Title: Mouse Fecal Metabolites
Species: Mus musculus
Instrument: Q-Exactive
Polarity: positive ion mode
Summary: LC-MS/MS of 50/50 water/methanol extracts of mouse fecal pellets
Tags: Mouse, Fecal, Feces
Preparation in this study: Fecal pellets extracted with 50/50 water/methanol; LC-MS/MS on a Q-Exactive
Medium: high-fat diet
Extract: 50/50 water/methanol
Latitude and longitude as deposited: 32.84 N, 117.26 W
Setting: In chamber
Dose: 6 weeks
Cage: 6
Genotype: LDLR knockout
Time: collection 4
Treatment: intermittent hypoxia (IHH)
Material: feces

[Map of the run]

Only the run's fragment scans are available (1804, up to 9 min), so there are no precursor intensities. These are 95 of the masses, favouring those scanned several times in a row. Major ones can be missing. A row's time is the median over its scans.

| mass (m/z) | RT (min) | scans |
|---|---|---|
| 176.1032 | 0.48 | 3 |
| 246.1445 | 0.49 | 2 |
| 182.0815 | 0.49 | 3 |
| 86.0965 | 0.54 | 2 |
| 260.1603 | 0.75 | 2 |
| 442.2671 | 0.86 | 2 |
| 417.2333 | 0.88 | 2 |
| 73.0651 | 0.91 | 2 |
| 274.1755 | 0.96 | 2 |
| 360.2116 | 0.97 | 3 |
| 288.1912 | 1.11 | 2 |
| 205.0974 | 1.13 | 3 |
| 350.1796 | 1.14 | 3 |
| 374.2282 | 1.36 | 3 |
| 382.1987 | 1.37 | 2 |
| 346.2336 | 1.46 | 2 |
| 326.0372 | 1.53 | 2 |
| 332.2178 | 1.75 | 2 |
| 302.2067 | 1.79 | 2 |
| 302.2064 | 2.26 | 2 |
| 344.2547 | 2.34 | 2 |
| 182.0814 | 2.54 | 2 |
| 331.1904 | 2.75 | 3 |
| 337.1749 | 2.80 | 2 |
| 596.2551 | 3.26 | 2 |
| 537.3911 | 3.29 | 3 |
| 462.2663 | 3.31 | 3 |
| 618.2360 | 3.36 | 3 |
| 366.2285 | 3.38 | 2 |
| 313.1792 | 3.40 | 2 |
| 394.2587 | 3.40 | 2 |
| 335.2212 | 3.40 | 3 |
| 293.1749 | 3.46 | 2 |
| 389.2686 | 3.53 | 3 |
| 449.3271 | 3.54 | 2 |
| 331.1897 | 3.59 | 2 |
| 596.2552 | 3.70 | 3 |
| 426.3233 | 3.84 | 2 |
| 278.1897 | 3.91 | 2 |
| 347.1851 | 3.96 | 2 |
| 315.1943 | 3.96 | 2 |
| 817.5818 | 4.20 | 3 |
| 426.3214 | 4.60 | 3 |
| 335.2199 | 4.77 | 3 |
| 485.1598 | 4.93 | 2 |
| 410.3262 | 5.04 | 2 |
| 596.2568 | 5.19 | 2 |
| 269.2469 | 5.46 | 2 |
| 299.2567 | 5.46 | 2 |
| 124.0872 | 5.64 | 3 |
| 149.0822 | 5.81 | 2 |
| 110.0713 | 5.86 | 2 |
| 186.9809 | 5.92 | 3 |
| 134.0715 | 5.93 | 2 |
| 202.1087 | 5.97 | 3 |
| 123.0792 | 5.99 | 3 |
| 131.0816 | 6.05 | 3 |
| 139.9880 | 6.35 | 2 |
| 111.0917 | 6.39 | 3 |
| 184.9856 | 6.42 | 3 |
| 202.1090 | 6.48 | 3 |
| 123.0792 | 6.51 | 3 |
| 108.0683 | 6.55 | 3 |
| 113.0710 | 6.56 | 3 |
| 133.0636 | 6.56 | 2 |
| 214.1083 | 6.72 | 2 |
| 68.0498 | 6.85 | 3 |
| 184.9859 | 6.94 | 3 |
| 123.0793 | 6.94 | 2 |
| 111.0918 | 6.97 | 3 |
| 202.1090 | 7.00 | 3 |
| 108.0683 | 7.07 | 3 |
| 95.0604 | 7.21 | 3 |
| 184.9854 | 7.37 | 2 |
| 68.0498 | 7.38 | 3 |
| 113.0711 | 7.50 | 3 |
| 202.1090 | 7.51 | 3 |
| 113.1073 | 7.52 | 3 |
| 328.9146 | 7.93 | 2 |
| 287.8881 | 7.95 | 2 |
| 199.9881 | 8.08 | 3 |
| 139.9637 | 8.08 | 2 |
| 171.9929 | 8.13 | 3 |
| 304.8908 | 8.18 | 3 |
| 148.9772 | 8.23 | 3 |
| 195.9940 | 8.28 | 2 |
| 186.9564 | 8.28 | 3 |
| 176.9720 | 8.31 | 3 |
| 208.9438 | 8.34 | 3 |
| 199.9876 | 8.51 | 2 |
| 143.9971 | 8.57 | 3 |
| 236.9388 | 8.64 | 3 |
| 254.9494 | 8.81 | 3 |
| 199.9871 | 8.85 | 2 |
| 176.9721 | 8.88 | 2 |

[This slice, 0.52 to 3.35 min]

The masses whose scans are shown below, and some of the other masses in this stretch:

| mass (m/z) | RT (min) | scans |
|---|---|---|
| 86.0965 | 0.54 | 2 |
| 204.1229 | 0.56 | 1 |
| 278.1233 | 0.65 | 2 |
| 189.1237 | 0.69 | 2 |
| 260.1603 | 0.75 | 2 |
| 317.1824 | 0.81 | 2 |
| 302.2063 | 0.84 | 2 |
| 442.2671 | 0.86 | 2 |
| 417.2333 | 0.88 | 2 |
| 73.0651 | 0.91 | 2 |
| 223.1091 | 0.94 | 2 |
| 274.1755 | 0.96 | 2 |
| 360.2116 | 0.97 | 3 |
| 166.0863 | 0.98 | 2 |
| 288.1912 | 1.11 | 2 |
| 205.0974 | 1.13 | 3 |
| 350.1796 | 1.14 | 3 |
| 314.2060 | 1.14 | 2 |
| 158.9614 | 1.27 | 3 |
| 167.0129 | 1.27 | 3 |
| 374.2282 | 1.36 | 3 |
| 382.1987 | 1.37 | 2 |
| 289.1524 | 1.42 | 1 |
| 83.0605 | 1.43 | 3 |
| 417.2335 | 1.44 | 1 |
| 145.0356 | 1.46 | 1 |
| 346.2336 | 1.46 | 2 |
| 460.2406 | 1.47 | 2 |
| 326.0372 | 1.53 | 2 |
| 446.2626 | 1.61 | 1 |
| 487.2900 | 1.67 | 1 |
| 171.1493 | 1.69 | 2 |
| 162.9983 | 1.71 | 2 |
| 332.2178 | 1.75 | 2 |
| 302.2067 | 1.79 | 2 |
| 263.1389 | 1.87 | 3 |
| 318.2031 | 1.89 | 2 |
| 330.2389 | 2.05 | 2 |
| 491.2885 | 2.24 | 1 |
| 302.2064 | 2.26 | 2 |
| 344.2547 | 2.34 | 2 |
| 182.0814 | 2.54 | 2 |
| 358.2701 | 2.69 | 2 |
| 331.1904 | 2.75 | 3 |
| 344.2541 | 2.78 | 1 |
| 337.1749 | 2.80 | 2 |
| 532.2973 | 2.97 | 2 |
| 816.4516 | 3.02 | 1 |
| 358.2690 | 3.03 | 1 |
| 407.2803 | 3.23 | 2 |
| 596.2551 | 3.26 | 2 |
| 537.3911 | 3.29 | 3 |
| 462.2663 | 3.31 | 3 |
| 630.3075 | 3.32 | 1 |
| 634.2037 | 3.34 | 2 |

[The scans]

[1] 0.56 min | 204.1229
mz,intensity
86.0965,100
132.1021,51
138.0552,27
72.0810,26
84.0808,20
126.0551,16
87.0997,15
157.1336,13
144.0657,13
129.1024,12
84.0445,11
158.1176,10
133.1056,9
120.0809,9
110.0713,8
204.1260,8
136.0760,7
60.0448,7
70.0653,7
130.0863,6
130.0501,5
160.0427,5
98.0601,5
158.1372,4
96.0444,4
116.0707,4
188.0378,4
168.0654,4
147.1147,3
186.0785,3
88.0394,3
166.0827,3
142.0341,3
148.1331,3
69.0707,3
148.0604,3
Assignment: The ion is C9H18NO4+. Likely class: Carboxylic acids and derivatives.
Assigned peaks: 60.0448: C2H6NO+; 70.0653: C4H8N+; 72.0810: C4H10N+; 84.0445: C4H6NO+; 84.0808: C5H10N+; 86.0965: C5H12N+; 98.0601: C5H8NO+; 120.0809: C8H10N+; 126.0551: C6H8NO2+; 130.0501: C5H8NO3+ loss of C4H10O; 130.0863: C6H12NO2+ loss of C3H6O2; 132.1021: C6H14NO2+ loss of C3H4O2; 136.0760: C8H10NO+; 138.0552: C7H8NO2+; 144.0657: C6H10NO3+ loss of C3H8O; 158.1176: C8H16NO2+ loss of CH2O2

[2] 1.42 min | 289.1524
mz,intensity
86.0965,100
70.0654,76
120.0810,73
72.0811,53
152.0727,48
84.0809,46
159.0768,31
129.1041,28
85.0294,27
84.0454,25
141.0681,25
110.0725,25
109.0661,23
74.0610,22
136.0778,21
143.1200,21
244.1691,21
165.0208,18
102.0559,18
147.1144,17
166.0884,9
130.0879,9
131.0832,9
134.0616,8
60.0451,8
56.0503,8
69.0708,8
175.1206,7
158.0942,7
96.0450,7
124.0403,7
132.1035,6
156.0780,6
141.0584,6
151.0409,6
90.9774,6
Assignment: Likely formula C14H22N2O3 ([M+Na]+, ion C14H22N2NaO3+). Likely class: Phenols. This ion alone may not settle the call.
Assigned peaks: 56.0503: C3H6N+; 60.0451: C2H6NO+; 69.0708: C5H9+; 70.0654: C4H8N+; 72.0811: C4H10N+; 74.0610: C3H8NO+; 84.0454: C4H6NO+; 84.0809: C5H10N+; 85.0294: C4H5O2+; 86.0965: C5H12N+; 96.0450: C5H6NO+; 102.0559: C4H8NO2+; 120.0810: C8H10N+; 124.0403: C6H6NO2+; 156.0780: C9H11NNa+; 158.0942: C9H13NNa+; 159.0768: C6H11N2O3+; 175.1206: C9H16N2Na+

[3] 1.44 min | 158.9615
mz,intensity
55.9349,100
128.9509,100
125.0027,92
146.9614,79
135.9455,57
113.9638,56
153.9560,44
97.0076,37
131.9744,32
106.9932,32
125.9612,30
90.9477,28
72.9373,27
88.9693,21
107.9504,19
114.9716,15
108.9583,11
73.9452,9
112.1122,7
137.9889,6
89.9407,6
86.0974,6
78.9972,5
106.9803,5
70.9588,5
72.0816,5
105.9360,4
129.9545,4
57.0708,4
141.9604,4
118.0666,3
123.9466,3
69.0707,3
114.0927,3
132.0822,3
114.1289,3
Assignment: Reads as salt cluster ion.

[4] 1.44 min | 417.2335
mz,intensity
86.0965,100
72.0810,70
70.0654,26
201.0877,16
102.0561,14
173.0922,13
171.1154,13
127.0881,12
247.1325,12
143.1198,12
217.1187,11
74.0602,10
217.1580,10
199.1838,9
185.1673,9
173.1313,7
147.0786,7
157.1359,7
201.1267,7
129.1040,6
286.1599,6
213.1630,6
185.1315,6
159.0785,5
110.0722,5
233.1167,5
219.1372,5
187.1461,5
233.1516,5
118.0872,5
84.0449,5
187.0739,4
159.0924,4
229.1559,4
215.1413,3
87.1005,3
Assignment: Likely formula C18H32N4O7 ([M+H]+, ion C18H33N4O7+). A better scan would help confirm this.
Assigned peaks: 70.0654: C4H8N+; 72.0810: C4H10N+; 74.0602: C3H8NO+; 84.0449: C4H6NO+; 86.0965: C5H12N+; 102.0561: C4H8NO2+; 110.0722: C5H8N3+; 118.0872: C5H12NO2+; 159.0924: C10H11N2+; 173.0922: C7H13N2O3+; 173.1313: C13H17+; 185.1315: C14H17+; 201.0877: C8H13N2O4+; 201.1267: C14H17O+; 213.1630: C16H21+; 217.1187: C9H17N2O4+; 217.1580: C15H21O+; 219.1372: C14H19O2+; 247.1325: C15H19O3+; 286.1599: C9H24N3O7+

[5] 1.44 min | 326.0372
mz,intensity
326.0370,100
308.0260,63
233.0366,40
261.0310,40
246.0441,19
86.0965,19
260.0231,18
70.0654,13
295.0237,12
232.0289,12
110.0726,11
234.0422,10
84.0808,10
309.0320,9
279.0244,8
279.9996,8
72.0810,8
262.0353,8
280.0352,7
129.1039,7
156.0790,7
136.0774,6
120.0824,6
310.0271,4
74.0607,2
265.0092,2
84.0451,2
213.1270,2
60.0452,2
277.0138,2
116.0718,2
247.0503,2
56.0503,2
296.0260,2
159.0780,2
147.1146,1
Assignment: [M+H]+ of C11H11N5O3S2, probably Urothion, CSc1c(C(O)CO)sc2nc3nc(N)[nH]c(=O)c3nc12. Likely class: Pteridines and derivatives.
Structure candidates for C11H11N5O3S2 [M+H]+, most likely first: Urothion, CSc1c(C(O)CO)sc2nc3nc(N)[nH]c(=O)c3nc12 (0.77); not listed (0.23)
Assigned peaks: 70.0654: C4H8N+; 232.0289: C9H6N5OS+ loss of C2H6O2S; 246.0441: C10H8N5OS+ loss of CH4O2S; 260.0231: C10H6N5O2S+; 261.0310: C10H7N5O2S+•; 279.0244: C10H9N5OS2+•; 308.0260: C11H10N5O2S2+ loss of H2O; 326.0370: C11H12N5O3S2+ (precursor)

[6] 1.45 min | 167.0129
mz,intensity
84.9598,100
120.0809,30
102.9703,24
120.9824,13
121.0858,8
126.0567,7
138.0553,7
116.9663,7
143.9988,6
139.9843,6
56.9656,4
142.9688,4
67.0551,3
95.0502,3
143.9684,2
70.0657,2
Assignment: Reads as inorganic or metal-containing ion.

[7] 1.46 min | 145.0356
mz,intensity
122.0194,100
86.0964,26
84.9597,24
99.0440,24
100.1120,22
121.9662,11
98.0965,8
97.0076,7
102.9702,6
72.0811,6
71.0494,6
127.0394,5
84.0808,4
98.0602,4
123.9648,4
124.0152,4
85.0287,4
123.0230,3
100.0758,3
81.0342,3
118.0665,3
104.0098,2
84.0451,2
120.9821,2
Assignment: No annotation.

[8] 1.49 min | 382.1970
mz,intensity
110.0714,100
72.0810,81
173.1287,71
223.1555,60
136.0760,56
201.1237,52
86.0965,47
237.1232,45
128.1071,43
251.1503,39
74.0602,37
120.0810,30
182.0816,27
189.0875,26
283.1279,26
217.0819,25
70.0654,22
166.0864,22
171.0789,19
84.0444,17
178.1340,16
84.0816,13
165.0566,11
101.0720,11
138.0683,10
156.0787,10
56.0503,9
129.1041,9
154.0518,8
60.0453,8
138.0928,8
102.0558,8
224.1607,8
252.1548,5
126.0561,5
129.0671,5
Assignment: Likely formula C18H27N3O6 ([M+H]+, ion C18H28N3O6+). Likely class: Polypeptides.
Structure candidates for C18H27N3O6 [M+H]+, most likely first: Val-Thr-Tyr, CC(C)C(N)C(=O)NC(C(=O)NC(Cc1ccc(O)cc1)C(=O)O)C(C)O (0.52); Thr-Val-Tyr, CC(C)C(NC(=O)C(N)C(C)O)C(=O)NC(Cc1ccc(O)cc1)C(=O)O (0.03); not listed (0.45)
Assigned peaks: 56.0503: C3H6N+; 60.0453: C2H6NO+; 70.0654: C4H8N+; 72.0810: C4H10N+; 74.0602: C3H8NO+; 84.0444: C4H6NO+; 84.0816: C5H10N+; 86.0965: C5H12N+; 101.0720: C4H9N2O+; 102.0558: C4H8NO2+; 110.0714: C5H8N3+; 120.0810: C8H10N+; 126.0561: C6H8NO2+; 128.1071: C7H14NO+; 129.0671: C5H9N2O2+; 136.0760: C8H10NO+; 138.0683: C8H10O2+•; 165.0566: C12H7N+•; 166.0864: C9H12NO2+; 171.0789: C10H9N3+•; 173.1287: C8H17N2O2+; 178.1340: C10H16N3+; 182.0816: C9H12NO3+; 189.0875: C7H13N2O4+; 201.1237: C9H17N2O3+; 217.0819: C8H13N2O5+; 223.1555: C10H23O5+; 237.1232: C12H17N2O3+; 251.1503: C11H23O6+; 283.1279: C13H19N2O5+ loss of C5H9NO

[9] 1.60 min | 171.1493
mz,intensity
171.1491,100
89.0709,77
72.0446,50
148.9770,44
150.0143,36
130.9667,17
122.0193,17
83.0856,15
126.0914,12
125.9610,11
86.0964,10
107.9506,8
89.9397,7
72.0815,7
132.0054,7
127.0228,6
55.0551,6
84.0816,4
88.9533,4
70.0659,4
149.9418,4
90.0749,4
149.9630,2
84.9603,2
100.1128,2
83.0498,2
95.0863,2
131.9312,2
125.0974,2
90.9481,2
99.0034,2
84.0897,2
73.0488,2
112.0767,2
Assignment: Tentatively 3-Cyclohexyl-1,1-dimethylurea, CN(C)C(=O)NC1CCCCC1 (C9H18N2O, [M+H]+).
Structure candidates for C9H18N2O [M+H]+, most likely first: 3-Cyclohexyl-1,1-dimethylurea, CN(C)C(=O)NC1CCCCC1 (0.61); not listed (0.39)
Assigned peaks: 55.0551: C4H7+; 70.0659: C4H8N+; 72.0446: C3H6NO+ loss of C6H13N; 72.0815: C4H10N+ loss of C5H9NO; 83.0856: C6H11+ loss of C3H8N2O; 84.0816: C5H10N+ loss of C4H9NO; 86.0964: C5H12N+ loss of C4H7NO; 89.0709: C3H9N2O+ loss of C6H10; 126.0914: C7H12NO+ loss of C2H7N; 171.1491: C9H19N2O+ (precursor)

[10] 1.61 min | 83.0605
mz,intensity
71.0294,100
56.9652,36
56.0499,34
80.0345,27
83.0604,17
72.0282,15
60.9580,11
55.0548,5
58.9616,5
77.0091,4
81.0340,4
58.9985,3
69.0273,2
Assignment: Ion formula probably C4H7N2+. The call may need more than this one scan. Much of the strong signal is not assigned to this ion.

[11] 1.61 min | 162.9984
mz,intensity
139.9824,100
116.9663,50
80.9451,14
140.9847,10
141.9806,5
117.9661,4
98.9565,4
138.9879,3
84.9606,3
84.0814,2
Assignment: Reads as inorganic or metal-containing ion.

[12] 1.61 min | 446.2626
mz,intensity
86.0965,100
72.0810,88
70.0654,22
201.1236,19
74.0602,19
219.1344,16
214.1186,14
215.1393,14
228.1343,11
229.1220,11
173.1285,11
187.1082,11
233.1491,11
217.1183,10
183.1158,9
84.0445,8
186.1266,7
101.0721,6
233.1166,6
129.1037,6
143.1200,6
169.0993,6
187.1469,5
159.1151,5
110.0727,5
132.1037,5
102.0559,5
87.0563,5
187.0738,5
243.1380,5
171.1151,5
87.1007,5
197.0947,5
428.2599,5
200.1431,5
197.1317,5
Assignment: Likely formula C19H35N5O7 ([M+H]+, ion C19H36N5O7+).
Assigned peaks: 70.0654: C4H8N+; 72.0810: C4H10N+; 74.0602: C3H8NO+; 84.0445: C4H6NO+; 86.0965: C5H12N+; 87.0563: C3H7N2O+; 101.0721: C4H9N2O+; 102.0559: C4H8NO2+; 173.1285: C8H17N2O2+; 183.1158: C14H15+; 186.1266: C13H16N+; 187.1082: C8H15N2O3+; 187.1469: C14H19+; 197.1317: C15H17+; 200.1431: C14H18N+; 201.1236: C9H17N2O3+; 214.1186: C9H16N3O3+; 215.1393: C10H19N2O3+; 217.1183: C9H17N2O4+; 219.1344: C9H19N2O4+; 228.1343: C10H18N3O3+; 229.1220: C15H17O2+; 233.1166: C14H17O3+; 233.1491: C10H21N2O4+; 243.1380: C16H19O2+

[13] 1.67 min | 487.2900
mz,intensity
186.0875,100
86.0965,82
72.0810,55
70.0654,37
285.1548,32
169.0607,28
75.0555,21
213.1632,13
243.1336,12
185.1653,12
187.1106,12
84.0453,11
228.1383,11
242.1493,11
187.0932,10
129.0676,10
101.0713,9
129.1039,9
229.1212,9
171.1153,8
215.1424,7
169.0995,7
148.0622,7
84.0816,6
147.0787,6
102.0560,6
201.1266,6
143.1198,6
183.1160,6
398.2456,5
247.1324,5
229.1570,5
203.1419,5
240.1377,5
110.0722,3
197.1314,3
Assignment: Likely formula C21H38N6O7 ([M+H]+, ion C21H39N6O7+). Likely class: Carboxylic acids and derivatives.
Assigned peaks: 70.0654: C4H8N+; 72.0810: C4H10N+; 75.0555: C2H7N2O+; 84.0453: C4H6NO+; 84.0816: C5H10N+; 86.0965: C5H12N+; 101.0713: C4H9N2O+; 102.0560: C4H8NO2+; 148.0622: C6H6N5+; 169.0607: C7H9N2O3+; 183.1160: C14H15+; 185.1653: C10H21N2O+; 186.0875: C7H12N3O3+; 201.1266: C14H17O+; 213.1632: C16H21+; 215.1424: C15H19O+; 228.1383: C15H18NO+; 240.1377: C16H18NO+; 242.1493: C11H20N3O3+; 247.1324: C15H19O3+; 285.1548: C12H21N4O4+

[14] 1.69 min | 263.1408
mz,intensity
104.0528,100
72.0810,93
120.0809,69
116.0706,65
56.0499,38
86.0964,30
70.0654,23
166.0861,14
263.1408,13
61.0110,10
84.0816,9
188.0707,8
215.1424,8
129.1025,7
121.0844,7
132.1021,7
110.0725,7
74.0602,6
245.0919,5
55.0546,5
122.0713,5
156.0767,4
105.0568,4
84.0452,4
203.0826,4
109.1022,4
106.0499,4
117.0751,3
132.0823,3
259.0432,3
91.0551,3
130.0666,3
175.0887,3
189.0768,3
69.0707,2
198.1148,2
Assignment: The ion is C11H23N2O3S+. Likely class: Carboxylic acids and derivatives.
Assigned peaks: 55.0546: C4H7+; 56.0499: C3H6N+; 61.0110: C2H5S+; 70.0654: C4H8N+; 72.0810: C4H10N+; 74.0602: C3H8NO+; 84.0452: C4H6NO+; 84.0816: C5H10N+; 86.0964: C5H12N+; 104.0528: C4H10NS+; 116.0706: C5H10NO2+; 120.0809: C8H10N+; 129.1025: C6H13N2O+; 132.1021: C6H14NO2+; 166.0861: C9H12NO2+; 263.1408: C11H23N2O3S+ (precursor)

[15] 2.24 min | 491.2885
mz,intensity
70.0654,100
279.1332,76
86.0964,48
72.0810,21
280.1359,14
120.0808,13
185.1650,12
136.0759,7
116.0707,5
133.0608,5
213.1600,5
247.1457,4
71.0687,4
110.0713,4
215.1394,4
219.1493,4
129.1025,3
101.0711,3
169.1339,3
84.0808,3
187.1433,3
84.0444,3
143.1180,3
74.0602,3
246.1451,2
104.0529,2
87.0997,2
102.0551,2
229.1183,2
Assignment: Likely formula C25H38N4O6 ([M+H]+, ion C25H39N4O6+).
Structure candidates for C25H38N4O6 [M+H]+, most likely first: CCC(C)C(N)C(=O)NC(C(=O)N1CCCC1C(=O)NC(Cc1ccc(O)cc1)C(=O)O)C(C)C (in silico) (0.08); CCC(C)C(NC(=O)C(N)C(C)C)C(=O)N1CCCC1C(=O)NC(Cc1ccc(O)cc1)C(=O)O (in silico) (0.03); not listed (0.89)
Assigned peaks: 70.0654: C4H8N+; 72.0810: C4H10N+; 86.0964: C5H12N+; 110.0713: C5H8N3+; 116.0707: C5H10NO2+; 120.0808: C8H10N+; 133.0608: C4H9N2O3+; 136.0759: C8H10NO+; 185.1650: C10H21N2O+; 213.1600: C11H21N2O2+; 247.1457: C14H19N2O2+; 279.1332: C14H19N2O4+

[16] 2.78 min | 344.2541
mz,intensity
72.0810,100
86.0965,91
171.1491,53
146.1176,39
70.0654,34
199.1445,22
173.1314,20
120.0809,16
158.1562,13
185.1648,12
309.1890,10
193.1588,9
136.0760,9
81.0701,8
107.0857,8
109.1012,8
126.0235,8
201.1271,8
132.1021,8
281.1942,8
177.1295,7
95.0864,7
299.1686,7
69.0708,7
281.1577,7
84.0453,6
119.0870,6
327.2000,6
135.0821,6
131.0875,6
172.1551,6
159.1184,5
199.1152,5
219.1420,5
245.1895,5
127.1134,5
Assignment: Likely formula C17H33N3O4 ([M+H]+, ion C17H34N3O4+). Likely class: Polypeptides.
Structure candidates for C17H33N3O4 [M+H]+, most likely first: CCC(C)C(NC(=O)C(NC(=O)C(N)C(C)C)C(C)C)C(=O)OC (in silico) (0.10); not listed (0.90)
Assigned peaks: 69.0708: C5H9+; 70.0654: C4H8N+; 72.0810: C4H10N+; 81.0701: C6H9+; 84.0453: C4H6NO+; 86.0965: C5H12N+; 95.0864: C7H11+; 107.0857: C8H11+; 109.1012: C8H13+; 120.0809: C8H10N+; 132.1021: C6H14NO2+; 136.0760: C8H10NO+; 146.1176: C7H16NO2+; 171.1491: C9H19N2O+; 173.1314: C13H17+; 185.1648: C10H21N2O+; 193.1588: C13H21O+; 199.1445: C10H19N2O2+; 201.1271: C14H17O+

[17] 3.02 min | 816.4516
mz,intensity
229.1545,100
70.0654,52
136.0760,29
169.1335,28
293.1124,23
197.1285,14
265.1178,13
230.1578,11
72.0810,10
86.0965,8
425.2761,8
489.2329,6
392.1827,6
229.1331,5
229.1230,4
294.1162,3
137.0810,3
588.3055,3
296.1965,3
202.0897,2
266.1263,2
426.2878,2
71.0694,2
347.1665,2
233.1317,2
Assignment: Likely formula C40H61N7O11 ([M+H]+, ion C40H62N7O11+). Likely class: Carboxylic acids and derivatives.
Assigned peaks: 70.0654: C4H8N+; 72.0810: C4H10N+; 86.0965: C5H12N+; 136.0760: C8H10NO+; 169.1335: C9H17N2O+; 197.1285: C10H17N2O2+; 229.1331: C14H17N2O+; 229.1545: C11H21N2O3+; 293.1124: C14H17N2O5+

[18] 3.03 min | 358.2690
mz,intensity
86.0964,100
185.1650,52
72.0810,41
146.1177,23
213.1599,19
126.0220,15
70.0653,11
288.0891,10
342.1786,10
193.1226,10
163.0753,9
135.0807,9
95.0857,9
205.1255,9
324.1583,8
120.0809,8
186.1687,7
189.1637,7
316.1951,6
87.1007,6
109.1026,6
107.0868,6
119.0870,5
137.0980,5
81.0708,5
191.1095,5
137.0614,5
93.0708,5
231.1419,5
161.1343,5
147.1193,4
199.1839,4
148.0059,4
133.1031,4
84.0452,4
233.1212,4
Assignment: Likely formula C18H35N3O4 ([M+H]+, ion C18H36N3O4+). Likely class: Polypeptides.
Assigned peaks: 70.0653: C4H8N+; 72.0810: C4H10N+; 81.0708: C6H9+; 84.0452: C4H6NO+; 86.0964: C5H12N+; 93.0708: C7H9+; 95.0857: C7H11+; 120.0809: C8H10N+; 135.0807: C9H11O+; 146.1177: C7H16NO2+; 163.0753: C10H11O2+; 185.1650: C10H21N2O+; 189.1637: C14H21+; 193.1226: C12H17O2+; 213.1599: C11H21N2O2+

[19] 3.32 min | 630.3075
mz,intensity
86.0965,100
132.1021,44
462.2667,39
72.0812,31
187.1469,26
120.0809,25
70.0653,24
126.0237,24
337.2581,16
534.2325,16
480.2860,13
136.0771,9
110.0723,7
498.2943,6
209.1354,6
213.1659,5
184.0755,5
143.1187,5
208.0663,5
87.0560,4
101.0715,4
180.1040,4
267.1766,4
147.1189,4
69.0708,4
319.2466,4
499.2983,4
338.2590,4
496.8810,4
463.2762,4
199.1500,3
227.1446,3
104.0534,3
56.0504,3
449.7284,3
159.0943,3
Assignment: The ion is C26H52N3O10S2+. This ion alone may not settle the call.
Assigned peaks: 70.0653: C4H8N+; 72.0812: C4H10N+; 86.0965: C5H12N+; 87.0560: C3H7N2O+; 101.0715: C4H9N2O+; 110.0723: C5H8N3+; 120.0809: C8H10N+; 126.0237: C5H6N2S+•; 132.1021: C6H14NO2+; 143.1187: C7H15N2O+; 180.1040: C7H18NO2S+; 187.1469: C14H19+; 209.1354: C13H21S+; 213.1659: C13H25S+; 498.2943: C23H48NO6S2+; 534.2325: C23H40N3O7S2+

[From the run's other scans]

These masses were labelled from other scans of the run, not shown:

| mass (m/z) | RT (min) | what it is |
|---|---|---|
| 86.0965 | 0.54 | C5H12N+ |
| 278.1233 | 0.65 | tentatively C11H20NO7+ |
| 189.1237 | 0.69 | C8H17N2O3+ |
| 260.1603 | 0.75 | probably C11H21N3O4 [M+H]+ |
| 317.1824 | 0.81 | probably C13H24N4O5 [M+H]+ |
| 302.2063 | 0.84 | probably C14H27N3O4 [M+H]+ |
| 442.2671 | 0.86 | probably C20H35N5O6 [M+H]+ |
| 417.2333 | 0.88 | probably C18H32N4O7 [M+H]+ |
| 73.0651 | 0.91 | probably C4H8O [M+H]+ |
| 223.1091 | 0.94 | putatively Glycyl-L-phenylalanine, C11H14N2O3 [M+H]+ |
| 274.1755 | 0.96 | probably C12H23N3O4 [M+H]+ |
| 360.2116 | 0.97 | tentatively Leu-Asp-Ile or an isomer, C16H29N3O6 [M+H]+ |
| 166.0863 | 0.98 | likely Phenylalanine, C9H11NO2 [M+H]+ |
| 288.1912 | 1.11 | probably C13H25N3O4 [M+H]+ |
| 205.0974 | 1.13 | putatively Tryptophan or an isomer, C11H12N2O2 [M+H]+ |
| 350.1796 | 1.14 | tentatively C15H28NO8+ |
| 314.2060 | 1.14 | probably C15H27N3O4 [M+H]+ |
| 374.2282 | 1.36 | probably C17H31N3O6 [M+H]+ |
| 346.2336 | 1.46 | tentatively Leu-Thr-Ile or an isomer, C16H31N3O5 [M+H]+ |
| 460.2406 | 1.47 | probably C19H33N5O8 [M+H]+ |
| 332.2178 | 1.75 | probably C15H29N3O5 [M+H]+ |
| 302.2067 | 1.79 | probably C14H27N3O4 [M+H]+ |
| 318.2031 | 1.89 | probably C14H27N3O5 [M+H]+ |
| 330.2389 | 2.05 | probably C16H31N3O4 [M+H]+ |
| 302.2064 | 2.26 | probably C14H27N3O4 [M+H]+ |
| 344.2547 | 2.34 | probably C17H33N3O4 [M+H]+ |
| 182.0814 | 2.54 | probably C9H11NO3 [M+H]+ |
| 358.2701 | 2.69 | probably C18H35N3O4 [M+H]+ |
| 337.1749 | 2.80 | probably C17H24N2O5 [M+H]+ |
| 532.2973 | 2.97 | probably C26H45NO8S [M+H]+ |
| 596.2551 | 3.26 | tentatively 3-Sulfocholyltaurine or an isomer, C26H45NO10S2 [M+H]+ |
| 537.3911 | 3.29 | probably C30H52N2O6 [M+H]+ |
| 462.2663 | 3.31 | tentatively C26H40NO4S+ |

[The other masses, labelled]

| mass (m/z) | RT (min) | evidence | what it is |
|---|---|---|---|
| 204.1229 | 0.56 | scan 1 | C9H18NO4+ |
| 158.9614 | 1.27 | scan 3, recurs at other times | probably a salt cluster ion (perhaps background, or a peak's tail) |
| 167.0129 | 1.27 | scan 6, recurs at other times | probably an inorganic or metal-containing ion (perhaps background, or a peak's tail) |
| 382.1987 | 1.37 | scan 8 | probably C18H27N3O6 [M+H]+ |
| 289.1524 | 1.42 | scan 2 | probably C14H22N2O3 [M+Na]+ |
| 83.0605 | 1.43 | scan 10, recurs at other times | tentatively C4H7N2+ (the spectrum may be mixed) (perhaps background, or a peak's tail) |
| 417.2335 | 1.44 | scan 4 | probably C18H32N4O7 [M+H]+ |
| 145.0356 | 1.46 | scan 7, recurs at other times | unassigned (perhaps background, or a peak's tail) |
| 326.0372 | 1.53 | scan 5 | likely Urothion, C11H11N5O3S2 [M+H]+ |
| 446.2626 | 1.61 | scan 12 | probably C19H35N5O7 [M+H]+ |
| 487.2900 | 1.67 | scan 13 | probably C21H38N6O7 [M+H]+ |
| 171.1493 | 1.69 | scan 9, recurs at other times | tentatively 3-Cyclohexyl-1,1-dimethylurea, C9H18N2O [M+H]+ (perhaps background, or a peak's tail) |
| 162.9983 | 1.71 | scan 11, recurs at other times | probably an inorganic or metal-containing ion (perhaps background, or a peak's tail) |
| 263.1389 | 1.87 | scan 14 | C11H23N2O3S+ |
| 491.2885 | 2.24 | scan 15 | probably C25H38N4O6 [M+H]+ |
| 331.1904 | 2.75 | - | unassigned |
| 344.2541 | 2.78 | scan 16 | probably C17H33N3O4 [M+H]+ |
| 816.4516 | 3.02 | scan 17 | probably C40H61N7O11 [M+H]+ |
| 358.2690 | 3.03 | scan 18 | probably C18H35N3O4 [M+H]+ |
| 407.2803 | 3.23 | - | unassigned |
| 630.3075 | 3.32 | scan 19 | probably C26H52N3O10S2+ |
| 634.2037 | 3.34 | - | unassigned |